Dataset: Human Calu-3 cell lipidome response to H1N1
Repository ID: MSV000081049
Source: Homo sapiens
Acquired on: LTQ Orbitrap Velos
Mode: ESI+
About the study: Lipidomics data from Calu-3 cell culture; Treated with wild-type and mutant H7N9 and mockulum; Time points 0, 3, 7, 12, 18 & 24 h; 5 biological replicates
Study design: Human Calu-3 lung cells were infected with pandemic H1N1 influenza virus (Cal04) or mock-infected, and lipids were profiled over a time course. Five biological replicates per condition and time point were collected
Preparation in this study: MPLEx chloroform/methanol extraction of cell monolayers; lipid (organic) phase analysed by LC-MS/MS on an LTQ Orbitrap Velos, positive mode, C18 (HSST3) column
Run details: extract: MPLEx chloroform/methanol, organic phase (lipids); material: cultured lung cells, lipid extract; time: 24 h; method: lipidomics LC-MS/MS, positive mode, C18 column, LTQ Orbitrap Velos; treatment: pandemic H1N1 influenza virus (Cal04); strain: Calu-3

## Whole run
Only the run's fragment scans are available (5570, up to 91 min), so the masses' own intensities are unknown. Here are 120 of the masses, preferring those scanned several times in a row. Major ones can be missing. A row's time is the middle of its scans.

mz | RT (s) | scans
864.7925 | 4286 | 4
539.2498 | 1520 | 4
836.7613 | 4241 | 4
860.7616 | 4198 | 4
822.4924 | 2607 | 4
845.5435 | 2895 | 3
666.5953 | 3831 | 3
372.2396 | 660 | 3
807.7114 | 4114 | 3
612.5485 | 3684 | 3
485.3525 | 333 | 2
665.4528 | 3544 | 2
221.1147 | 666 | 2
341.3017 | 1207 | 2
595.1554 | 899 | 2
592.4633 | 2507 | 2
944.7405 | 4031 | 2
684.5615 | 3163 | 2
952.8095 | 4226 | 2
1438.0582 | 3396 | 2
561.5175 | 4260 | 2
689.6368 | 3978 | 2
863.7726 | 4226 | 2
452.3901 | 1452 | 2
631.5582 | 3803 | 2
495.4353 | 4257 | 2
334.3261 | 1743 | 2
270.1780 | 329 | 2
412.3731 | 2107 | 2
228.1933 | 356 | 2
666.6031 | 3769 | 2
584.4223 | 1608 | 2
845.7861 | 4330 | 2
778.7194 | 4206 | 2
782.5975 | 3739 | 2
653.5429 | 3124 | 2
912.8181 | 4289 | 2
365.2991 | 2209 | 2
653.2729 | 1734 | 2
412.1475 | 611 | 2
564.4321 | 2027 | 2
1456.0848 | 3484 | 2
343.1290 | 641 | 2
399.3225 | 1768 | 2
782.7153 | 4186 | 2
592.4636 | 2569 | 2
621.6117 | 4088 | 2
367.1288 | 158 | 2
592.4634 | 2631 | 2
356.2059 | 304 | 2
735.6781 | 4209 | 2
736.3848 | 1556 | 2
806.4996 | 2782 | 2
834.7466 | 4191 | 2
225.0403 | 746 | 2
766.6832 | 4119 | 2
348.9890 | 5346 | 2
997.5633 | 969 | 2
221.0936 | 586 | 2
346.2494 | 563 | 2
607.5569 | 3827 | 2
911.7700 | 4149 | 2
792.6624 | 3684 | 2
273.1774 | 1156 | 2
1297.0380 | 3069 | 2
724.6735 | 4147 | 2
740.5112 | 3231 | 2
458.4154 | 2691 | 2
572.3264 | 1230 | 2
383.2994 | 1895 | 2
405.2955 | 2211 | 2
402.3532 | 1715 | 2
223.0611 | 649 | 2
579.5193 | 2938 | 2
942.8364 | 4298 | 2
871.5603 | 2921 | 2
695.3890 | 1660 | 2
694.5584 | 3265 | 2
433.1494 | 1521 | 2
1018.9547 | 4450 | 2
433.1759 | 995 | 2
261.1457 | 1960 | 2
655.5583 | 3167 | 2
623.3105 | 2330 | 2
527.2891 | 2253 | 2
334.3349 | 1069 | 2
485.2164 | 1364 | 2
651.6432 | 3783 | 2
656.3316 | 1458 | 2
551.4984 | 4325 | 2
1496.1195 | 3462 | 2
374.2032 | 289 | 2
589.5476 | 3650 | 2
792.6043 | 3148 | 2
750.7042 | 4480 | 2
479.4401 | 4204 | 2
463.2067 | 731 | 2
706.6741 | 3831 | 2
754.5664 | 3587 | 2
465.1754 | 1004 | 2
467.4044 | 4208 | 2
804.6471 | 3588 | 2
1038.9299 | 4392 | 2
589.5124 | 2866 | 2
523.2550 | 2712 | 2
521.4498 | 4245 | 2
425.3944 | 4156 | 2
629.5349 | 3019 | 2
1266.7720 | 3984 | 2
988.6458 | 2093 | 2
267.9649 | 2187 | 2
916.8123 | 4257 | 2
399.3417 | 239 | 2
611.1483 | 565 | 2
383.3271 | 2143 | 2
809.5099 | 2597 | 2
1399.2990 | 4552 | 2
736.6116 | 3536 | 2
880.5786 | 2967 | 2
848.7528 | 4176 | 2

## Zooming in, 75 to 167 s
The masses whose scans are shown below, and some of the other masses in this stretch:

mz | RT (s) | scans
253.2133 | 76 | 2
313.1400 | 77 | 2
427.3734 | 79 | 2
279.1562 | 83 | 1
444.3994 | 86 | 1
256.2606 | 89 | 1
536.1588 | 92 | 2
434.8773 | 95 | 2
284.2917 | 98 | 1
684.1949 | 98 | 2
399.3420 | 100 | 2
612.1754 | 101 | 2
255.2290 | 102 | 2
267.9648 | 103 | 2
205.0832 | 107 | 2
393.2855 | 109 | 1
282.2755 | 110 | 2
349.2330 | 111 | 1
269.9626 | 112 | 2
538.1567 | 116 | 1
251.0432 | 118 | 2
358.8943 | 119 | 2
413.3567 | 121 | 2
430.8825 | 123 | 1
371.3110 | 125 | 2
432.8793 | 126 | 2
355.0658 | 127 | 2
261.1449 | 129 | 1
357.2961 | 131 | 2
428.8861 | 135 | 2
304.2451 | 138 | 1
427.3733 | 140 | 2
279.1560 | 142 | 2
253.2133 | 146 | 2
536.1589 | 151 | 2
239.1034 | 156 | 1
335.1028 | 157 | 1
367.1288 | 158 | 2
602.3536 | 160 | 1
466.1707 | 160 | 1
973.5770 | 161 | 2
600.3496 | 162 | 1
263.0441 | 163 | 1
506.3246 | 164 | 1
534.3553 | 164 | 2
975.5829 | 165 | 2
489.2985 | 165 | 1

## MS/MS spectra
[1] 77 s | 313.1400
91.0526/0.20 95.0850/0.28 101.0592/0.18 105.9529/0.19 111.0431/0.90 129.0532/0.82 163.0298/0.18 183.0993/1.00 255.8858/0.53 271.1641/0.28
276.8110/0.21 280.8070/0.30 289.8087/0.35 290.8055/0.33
Best ion formula, uncertain: C19H21O4+. This spectrum alone may not be enough to confirm it. Confidence 0.55.
Annotated peaks:
91.0526 C7H7+
95.0850 C7H11+
101.0592 C5H9O2+
111.0431 C6H7O2+
129.0532 C6H9O3+ loss of C13H12O
183.0993 C10H15O3+ loss of C9H6O

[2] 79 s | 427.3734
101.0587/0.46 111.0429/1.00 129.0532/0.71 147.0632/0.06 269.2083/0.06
Ion C26H51O4+, likely [M+H]+ of C26H50O4; structure open. Confidence 0.99.
Chance of each structure for C26H50O4 [M+H]+:
bis(8-methylnonyl) hexanedioate, CC(C)CCCCCCCOC(=O)CCCCC(=O)OCCCCCCCC(C)C, p=0.21
didecyl hexanedioate, CCCCCCCCCCOC(=O)CCCCC(=O)OCCCCCCCCCC, p=0.08
bis(5-methyl-2-propan-2-ylhexyl) hexanedioate, CC(C)CCC(COC(=O)CCCCC(=O)OCC(CCC(C)C)C(C)C)C(C)C, p=0.03
none of these, p=0.68
Annotated peaks:
101.0587 C5H9O2+
111.0429 C6H7O2+
129.0532 C6H9O3+
147.0632 C6H11O4+
269.2083 C16H29O3+ loss of C10H22O

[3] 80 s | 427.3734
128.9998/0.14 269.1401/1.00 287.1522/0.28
Ion formula C26H51O4+; adduct and structure open. A better scan would help confirm this. Some main peaks are unassigned, so the spectrum may be mixed.

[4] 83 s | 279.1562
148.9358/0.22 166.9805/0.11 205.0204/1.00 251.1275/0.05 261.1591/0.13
Ion formula C16H23O4+; adduct and structure open. A better scan would help confirm this. Some main peaks are unassigned, so the spectrum may be mixed.

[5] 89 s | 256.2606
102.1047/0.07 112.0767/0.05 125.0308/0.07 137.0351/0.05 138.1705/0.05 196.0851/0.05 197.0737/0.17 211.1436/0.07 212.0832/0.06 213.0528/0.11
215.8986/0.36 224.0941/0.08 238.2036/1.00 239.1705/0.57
Best ion formula, uncertain: C16H34NO+. A better scan would help confirm this. Some main peaks are unassigned, so the spectrum may be mixed.

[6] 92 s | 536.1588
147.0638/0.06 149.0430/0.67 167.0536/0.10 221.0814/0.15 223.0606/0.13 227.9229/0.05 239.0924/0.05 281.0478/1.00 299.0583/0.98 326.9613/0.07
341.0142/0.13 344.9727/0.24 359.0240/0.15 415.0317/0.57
Fragments with one fitting formula: 149.0430 C5H9O5+, 147.0638 C6H11O4+.

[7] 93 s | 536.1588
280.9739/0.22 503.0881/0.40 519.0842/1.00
Likely siloxane background ion. A better scan would help confirm this. Confidence 0.93.

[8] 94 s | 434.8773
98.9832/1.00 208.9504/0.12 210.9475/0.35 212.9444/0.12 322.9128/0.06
Likely inorganic or metal-containing ion. Confidence 0.80.

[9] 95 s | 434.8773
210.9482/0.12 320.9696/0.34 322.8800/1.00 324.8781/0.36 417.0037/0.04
Likely inorganic or metal-containing ion. Confidence 0.65.

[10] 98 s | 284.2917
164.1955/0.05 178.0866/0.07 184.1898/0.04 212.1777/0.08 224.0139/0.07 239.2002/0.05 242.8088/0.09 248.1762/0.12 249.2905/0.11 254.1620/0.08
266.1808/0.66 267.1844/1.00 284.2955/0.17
Best ion formula, uncertain: C18H38NO+. A better scan would help confirm this. Some main peaks are unassigned, so the spectrum may be mixed.

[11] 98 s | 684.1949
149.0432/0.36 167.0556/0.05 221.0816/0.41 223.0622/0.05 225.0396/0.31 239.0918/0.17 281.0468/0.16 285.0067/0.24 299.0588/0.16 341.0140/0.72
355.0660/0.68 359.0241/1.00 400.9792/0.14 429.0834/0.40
Likely siloxane background ion. Confidence 0.95.

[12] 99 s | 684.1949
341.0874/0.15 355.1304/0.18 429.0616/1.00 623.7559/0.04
Likely siloxane background ion. A better scan would help confirm this. Confidence 0.93.

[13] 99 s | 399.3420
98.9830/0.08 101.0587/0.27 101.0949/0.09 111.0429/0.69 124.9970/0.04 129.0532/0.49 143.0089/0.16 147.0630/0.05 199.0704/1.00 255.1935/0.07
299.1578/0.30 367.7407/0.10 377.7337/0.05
Ion C24H47O4+, likely [M+H]+ of C24H46O4; structure open. Some main peaks are unassigned, so the spectrum may be mixed.

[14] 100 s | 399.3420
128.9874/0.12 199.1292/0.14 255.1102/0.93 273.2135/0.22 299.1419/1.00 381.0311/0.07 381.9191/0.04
Ion formula C24H47O4+; adduct and structure open. A better scan would help confirm this. Some main peaks are unassigned, so the spectrum may be mixed.

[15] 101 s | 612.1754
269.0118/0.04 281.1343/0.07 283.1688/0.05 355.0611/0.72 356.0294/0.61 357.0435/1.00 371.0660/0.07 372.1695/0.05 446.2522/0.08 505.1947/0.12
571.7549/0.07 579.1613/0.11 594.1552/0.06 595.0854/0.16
Likely siloxane background ion. A better scan would help confirm this. Confidence 0.92.

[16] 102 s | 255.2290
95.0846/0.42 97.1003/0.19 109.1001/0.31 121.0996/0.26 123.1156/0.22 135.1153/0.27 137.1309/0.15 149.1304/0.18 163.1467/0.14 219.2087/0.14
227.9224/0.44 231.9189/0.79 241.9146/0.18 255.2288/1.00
Best ion formula, uncertain: C16H31O2+. Confidence 0.69.
Annotated peaks:
95.0846 C7H11+ loss of C9H20O2
97.1003 C7H13+ loss of C9H18O2
109.1001 C8H13+ loss of C8H18O2
121.0996 C9H13+
123.1156 C9H15+ loss of C7H16O2
135.1153 C10H15+
137.1309 C10H17+ loss of C6H14O2
219.2087 C16H27+ loss of 2 H2O
255.2288 precursor

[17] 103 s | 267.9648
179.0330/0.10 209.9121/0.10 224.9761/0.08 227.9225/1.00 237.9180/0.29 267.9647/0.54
Likely inorganic or metal-containing ion. Confidence 0.80.

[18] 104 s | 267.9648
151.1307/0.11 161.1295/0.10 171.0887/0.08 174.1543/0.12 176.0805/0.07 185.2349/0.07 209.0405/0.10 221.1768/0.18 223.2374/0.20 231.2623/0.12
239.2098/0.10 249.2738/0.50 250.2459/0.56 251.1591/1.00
Likely inorganic or metal-containing ion. A better scan would help confirm this. Confidence 0.74.

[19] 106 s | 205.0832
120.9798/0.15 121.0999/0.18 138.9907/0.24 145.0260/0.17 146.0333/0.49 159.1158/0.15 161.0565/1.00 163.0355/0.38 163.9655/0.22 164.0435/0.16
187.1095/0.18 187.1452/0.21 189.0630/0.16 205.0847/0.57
Neutral losses: C3H6 to 163.0355. Fragments with one fitting formula: 121.0999 C9H13+.

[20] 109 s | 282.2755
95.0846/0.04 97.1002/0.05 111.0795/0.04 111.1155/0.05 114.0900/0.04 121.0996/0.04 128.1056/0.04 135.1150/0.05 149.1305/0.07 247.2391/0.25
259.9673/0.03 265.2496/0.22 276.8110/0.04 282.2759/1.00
Tentatively the lipid FA 18:1 amide (C18H35NO, [M+H]+). Confidence 0.58.
Annotated peaks:
95.0846 C7H11+ loss of C11H25NO
97.1002 C7H13+ loss of C11H23NO
111.0795 C7H11O+ loss of C11H25N
111.1155 C8H15+ loss of C10H21NO
114.0900 C6H12NO+ loss of C12H24
121.0996 C9H13+
128.1056 C7H14NO+ loss of C11H22
135.1150 C10H15+
149.1305 C11H17+
247.2391 C18H31+ loss of H2O + NH3
265.2496 C18H33O+ loss of NH3
282.2759 precursor

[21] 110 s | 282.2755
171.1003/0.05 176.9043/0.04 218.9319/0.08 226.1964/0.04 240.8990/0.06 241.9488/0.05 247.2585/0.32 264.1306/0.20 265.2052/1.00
Ion formula C18H36NO+; adduct and structure open. A better scan would help confirm this. Some main peaks are unassigned, so the spectrum may be mixed.

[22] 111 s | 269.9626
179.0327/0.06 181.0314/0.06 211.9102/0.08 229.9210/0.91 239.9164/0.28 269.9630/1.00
Likely inorganic or metal-containing ion. Confidence 0.80.

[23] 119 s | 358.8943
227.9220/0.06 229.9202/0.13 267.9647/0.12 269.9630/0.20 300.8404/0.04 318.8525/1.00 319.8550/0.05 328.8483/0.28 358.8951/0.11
Likely inorganic or metal-containing ion. Confidence 0.80.

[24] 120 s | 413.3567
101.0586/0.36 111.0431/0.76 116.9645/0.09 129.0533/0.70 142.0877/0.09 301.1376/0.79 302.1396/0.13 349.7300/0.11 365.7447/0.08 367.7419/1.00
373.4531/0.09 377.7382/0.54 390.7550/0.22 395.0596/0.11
Fragments with one fitting formula: 129.0533 C6H9O3+, 111.0431 C6H7O2+, 101.0586 C5H9O2+.

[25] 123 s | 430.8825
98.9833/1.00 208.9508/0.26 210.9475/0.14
Likely inorganic or metal-containing ion. Confidence 0.80.

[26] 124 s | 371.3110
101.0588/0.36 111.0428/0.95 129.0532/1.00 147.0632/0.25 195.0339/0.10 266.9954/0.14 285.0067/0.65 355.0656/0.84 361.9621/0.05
Fragments with one fitting formula: 147.0632 C6H11O4+, 129.0532 C6H9O3+, 111.0428 C6H7O2+, 101.0588 C5H9O2+.

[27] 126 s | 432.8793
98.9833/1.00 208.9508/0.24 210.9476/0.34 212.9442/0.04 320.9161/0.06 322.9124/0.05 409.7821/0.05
Likely inorganic or metal-containing ion. Confidence 0.80.

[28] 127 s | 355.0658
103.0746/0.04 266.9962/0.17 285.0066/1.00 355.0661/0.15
Likely siloxane background ion. Confidence 0.95.

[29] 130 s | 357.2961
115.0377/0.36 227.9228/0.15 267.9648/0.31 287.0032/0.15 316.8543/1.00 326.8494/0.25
Best ion formula, uncertain: C21H41O4+. Some main peaks are unassigned, so the spectrum may be mixed.

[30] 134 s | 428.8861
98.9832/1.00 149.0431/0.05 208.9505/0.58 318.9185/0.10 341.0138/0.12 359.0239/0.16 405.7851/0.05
[M+H]+ of C9H15Cl6O4P; probably Tris(1,3-dichloro-2-propyl) phosphate, O=P(OC(CCl)CCl)(OC(CCl)CCl)OC(CCl)CCl or a near isomer. Confidence 0.77.
Chance of each structure for C9H15Cl6O4P [M+H]+:
Tris(1,3-dichloro-2-propyl) phosphate, O=P(OC(CCl)CCl)(OC(CCl)CCl)OC(CCl)CCl, p=0.40
none of these, p=0.60
Annotated peaks:
208.9505 C3H8Cl2O4P+

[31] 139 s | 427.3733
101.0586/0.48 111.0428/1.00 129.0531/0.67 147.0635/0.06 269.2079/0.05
Ion C26H51O4+, likely [M+H]+ of C26H50O4; structure open. Confidence 0.99. Likely class: Fatty Acyls.
Chance of each structure for C26H50O4 [M+H]+:
bis(8-methylnonyl) hexanedioate, CC(C)CCCCCCCOC(=O)CCCCC(=O)OCCCCCCCC(C)C, p=0.21
didecyl hexanedioate, CCCCCCCCCCOC(=O)CCCCC(=O)OCCCCCCCCCC, p=0.08
bis(5-methyl-2-propan-2-ylhexyl) hexanedioate, CC(C)CCC(COC(=O)CCCCC(=O)OCC(CCC(C)C)C(C)C)C(C)C, p=0.03
none of these, p=0.68
Annotated peaks:
101.0586 C5H9O2+
111.0428 C6H7O2+
129.0531 C6H9O3+
147.0635 C6H11O4+
269.2079 C16H29O3+ loss of C10H22O

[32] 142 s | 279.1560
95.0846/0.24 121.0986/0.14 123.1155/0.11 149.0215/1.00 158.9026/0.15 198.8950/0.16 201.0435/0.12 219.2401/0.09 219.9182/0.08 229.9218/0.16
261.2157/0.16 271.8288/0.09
Ion C16H23O4+, likely [M+H]+ of C16H22O4; structure open. Confidence 0.82. Likely class: Benzene and substituted derivatives. A better scan would help confirm this.
Chance of each structure for C16H22O4 [M+H]+:
Dibutyl phthalate, CCCCOC(=O)c1ccccc1C(=O)OCCCC, p=0.28
Diisobutyl phthalate, CC(C)COC(=O)c1ccccc1C(=O)OCC(C)C, p=0.04
Octyl hydrogen phthalate, CCCCCCCCOC(=O)c1ccccc1C(=O)O, p=0.03
none of these, p=0.65
Annotated peaks:
95.0846 C7H11+ loss of C9H12O4
123.1155 C9H15+ loss of C7H8O4
149.0215 C8H5O3+ loss of C8H18O

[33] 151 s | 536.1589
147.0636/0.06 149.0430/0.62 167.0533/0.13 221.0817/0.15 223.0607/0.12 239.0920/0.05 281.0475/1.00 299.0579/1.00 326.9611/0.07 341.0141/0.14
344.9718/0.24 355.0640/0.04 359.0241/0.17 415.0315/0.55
Fragments with one fitting formula: 149.0430 C5H9O5+, 147.0636 C6H11O4+.

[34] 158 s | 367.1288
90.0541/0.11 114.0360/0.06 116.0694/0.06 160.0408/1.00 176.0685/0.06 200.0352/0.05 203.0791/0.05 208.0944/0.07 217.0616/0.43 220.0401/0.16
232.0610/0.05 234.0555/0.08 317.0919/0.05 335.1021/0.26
[M+H]+ of C17H22N2O5S, probably COC(=O)C(NC(=O)Cc1ccccc1)C1NC(C(=O)O)C(C)(C)S1. Confidence 0.72.
Chance of each structure for C17H22N2O5S [M+H]+:
COC(=O)C(NC(=O)Cc1ccccc1)C1NC(C(=O)O)C(C)(C)S1, p=0.72
none of these, p=0.28
Annotated peaks:
90.0541 C3H8NO2+
114.0360 C5H8NS+
116.0694 C5H10NO2+
160.0408 C6H10NO2S+ (piece *C1NC(C(=O)O)C(C)(C)S1)
176.0685 C10H10NO2+ loss of C7H13NO3S
200.0352 C8H10NO3S+ loss of C9H13NO2
203.0791 C11H11N2O2+ loss of C6H12O3S
208.0944 C11H14NO3+ (piece *C(NC(=O)Cc1ccccc1)C(=O)OC)
220.0401 C11H10NO2S+ loss of C6H13NO3
232.0610 C9H14NO4S+ (piece *C(C(=O)OC)C1NC(C(=O)O)C(C)(C)S1)
234.0555 C12H12NO2S+ loss of C5H11NO3
317.0919 C16H17N2O3S+
335.1021 C16H19N2O4S+ loss of CH4O

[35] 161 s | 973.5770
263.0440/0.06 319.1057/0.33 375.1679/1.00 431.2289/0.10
Best ion formula, uncertain: C58H87O8P2+. Confidence 0.83.
Annotated peaks:
263.0440 C13H12O4P+
319.1057 C17H20O4P+
375.1679 C21H28O4P+
431.2289 C25H36O4P+

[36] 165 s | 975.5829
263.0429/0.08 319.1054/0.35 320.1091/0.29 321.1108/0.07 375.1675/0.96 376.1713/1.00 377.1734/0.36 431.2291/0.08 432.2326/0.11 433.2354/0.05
Best ion formula, uncertain: C58H87O8P2+. The selected precursor is its M+2 isotope peak.

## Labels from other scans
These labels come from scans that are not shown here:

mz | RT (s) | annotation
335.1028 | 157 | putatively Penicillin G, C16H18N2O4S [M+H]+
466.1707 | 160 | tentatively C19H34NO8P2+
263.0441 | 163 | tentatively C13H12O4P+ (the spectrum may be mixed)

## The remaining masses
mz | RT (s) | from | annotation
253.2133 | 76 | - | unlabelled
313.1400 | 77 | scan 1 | tentatively C19H21O4+
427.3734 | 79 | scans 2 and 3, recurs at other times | probably C26H50O4 [M+H]+ (perhaps background, or a peak's tail)
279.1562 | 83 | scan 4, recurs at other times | probably C16H23O4+ (the spectrum may be mixed) (perhaps background, or a peak's tail)
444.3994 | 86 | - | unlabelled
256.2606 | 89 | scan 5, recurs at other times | tentatively C16H34NO+ (the spectrum may be mixed) (perhaps background, or a peak's tail)
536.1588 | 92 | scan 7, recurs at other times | probably a siloxane background ion (perhaps background, or a peak's tail)
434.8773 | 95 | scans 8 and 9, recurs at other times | probably an inorganic or metal-containing ion (perhaps background, or a peak's tail)
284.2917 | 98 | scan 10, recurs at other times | tentatively C18H38NO+ (the spectrum may be mixed) (perhaps background, or a peak's tail)
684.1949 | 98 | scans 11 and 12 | probably a siloxane background ion
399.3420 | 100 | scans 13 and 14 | probably C24H46O4 [M+H]+ (the spectrum may be mixed)
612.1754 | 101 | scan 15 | probably a siloxane background ion
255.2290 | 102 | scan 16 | tentatively C16H31O2+
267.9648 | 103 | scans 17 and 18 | probably an inorganic or metal-containing ion
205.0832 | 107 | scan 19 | unlabelled
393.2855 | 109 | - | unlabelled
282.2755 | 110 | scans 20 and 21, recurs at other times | tentatively FA 18:1 amide, C18H35NO [M+H]+, usually a lab contaminant (perhaps background, or a peak's tail)
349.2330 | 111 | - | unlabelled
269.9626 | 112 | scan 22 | probably an inorganic or metal-containing ion
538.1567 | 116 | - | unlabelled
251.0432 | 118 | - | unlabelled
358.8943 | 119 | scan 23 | probably an inorganic or metal-containing ion
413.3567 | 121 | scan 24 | unlabelled
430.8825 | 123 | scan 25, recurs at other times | probably an inorganic or metal-containing ion (perhaps background, or a peak's tail)
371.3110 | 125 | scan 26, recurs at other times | unlabelled (perhaps background, or a peak's tail)
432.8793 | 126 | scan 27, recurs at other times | probably an inorganic or metal-containing ion (perhaps background, or a peak's tail)
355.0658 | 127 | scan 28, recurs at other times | probably a siloxane background ion (perhaps background, or a peak's tail)
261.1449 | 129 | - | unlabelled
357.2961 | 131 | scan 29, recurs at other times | tentatively C21H41O4+ (the spectrum may be mixed) (perhaps background, or a peak's tail)
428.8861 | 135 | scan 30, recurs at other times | likely Tris(1,3-dichloro-2-propyl) phosphate or an isomer, C9H15Cl6O4P [M+H]+, usually a lab contaminant (perhaps background, or a peak's tail)
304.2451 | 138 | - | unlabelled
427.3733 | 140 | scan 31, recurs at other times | probably C26H50O4 [M+H]+ (perhaps background, or a peak's tail)
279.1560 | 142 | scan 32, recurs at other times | probably C16H22O4 [M+H]+ (perhaps background, or a peak's tail)
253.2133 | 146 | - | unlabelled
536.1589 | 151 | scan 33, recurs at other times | unlabelled (perhaps background, or a peak's tail)
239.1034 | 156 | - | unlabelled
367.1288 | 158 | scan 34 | likely COC(=O)C(NC(=O)Cc1ccccc1)C1NC(C(=O)O)C(C)(C)S1, C17H22N2O5S [M+H]+
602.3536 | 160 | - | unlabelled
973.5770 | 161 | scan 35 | tentatively C58H87O8P2+
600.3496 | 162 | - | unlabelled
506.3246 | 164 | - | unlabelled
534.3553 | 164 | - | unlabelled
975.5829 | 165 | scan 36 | perhaps an isotope peak of C58H87O8P2+
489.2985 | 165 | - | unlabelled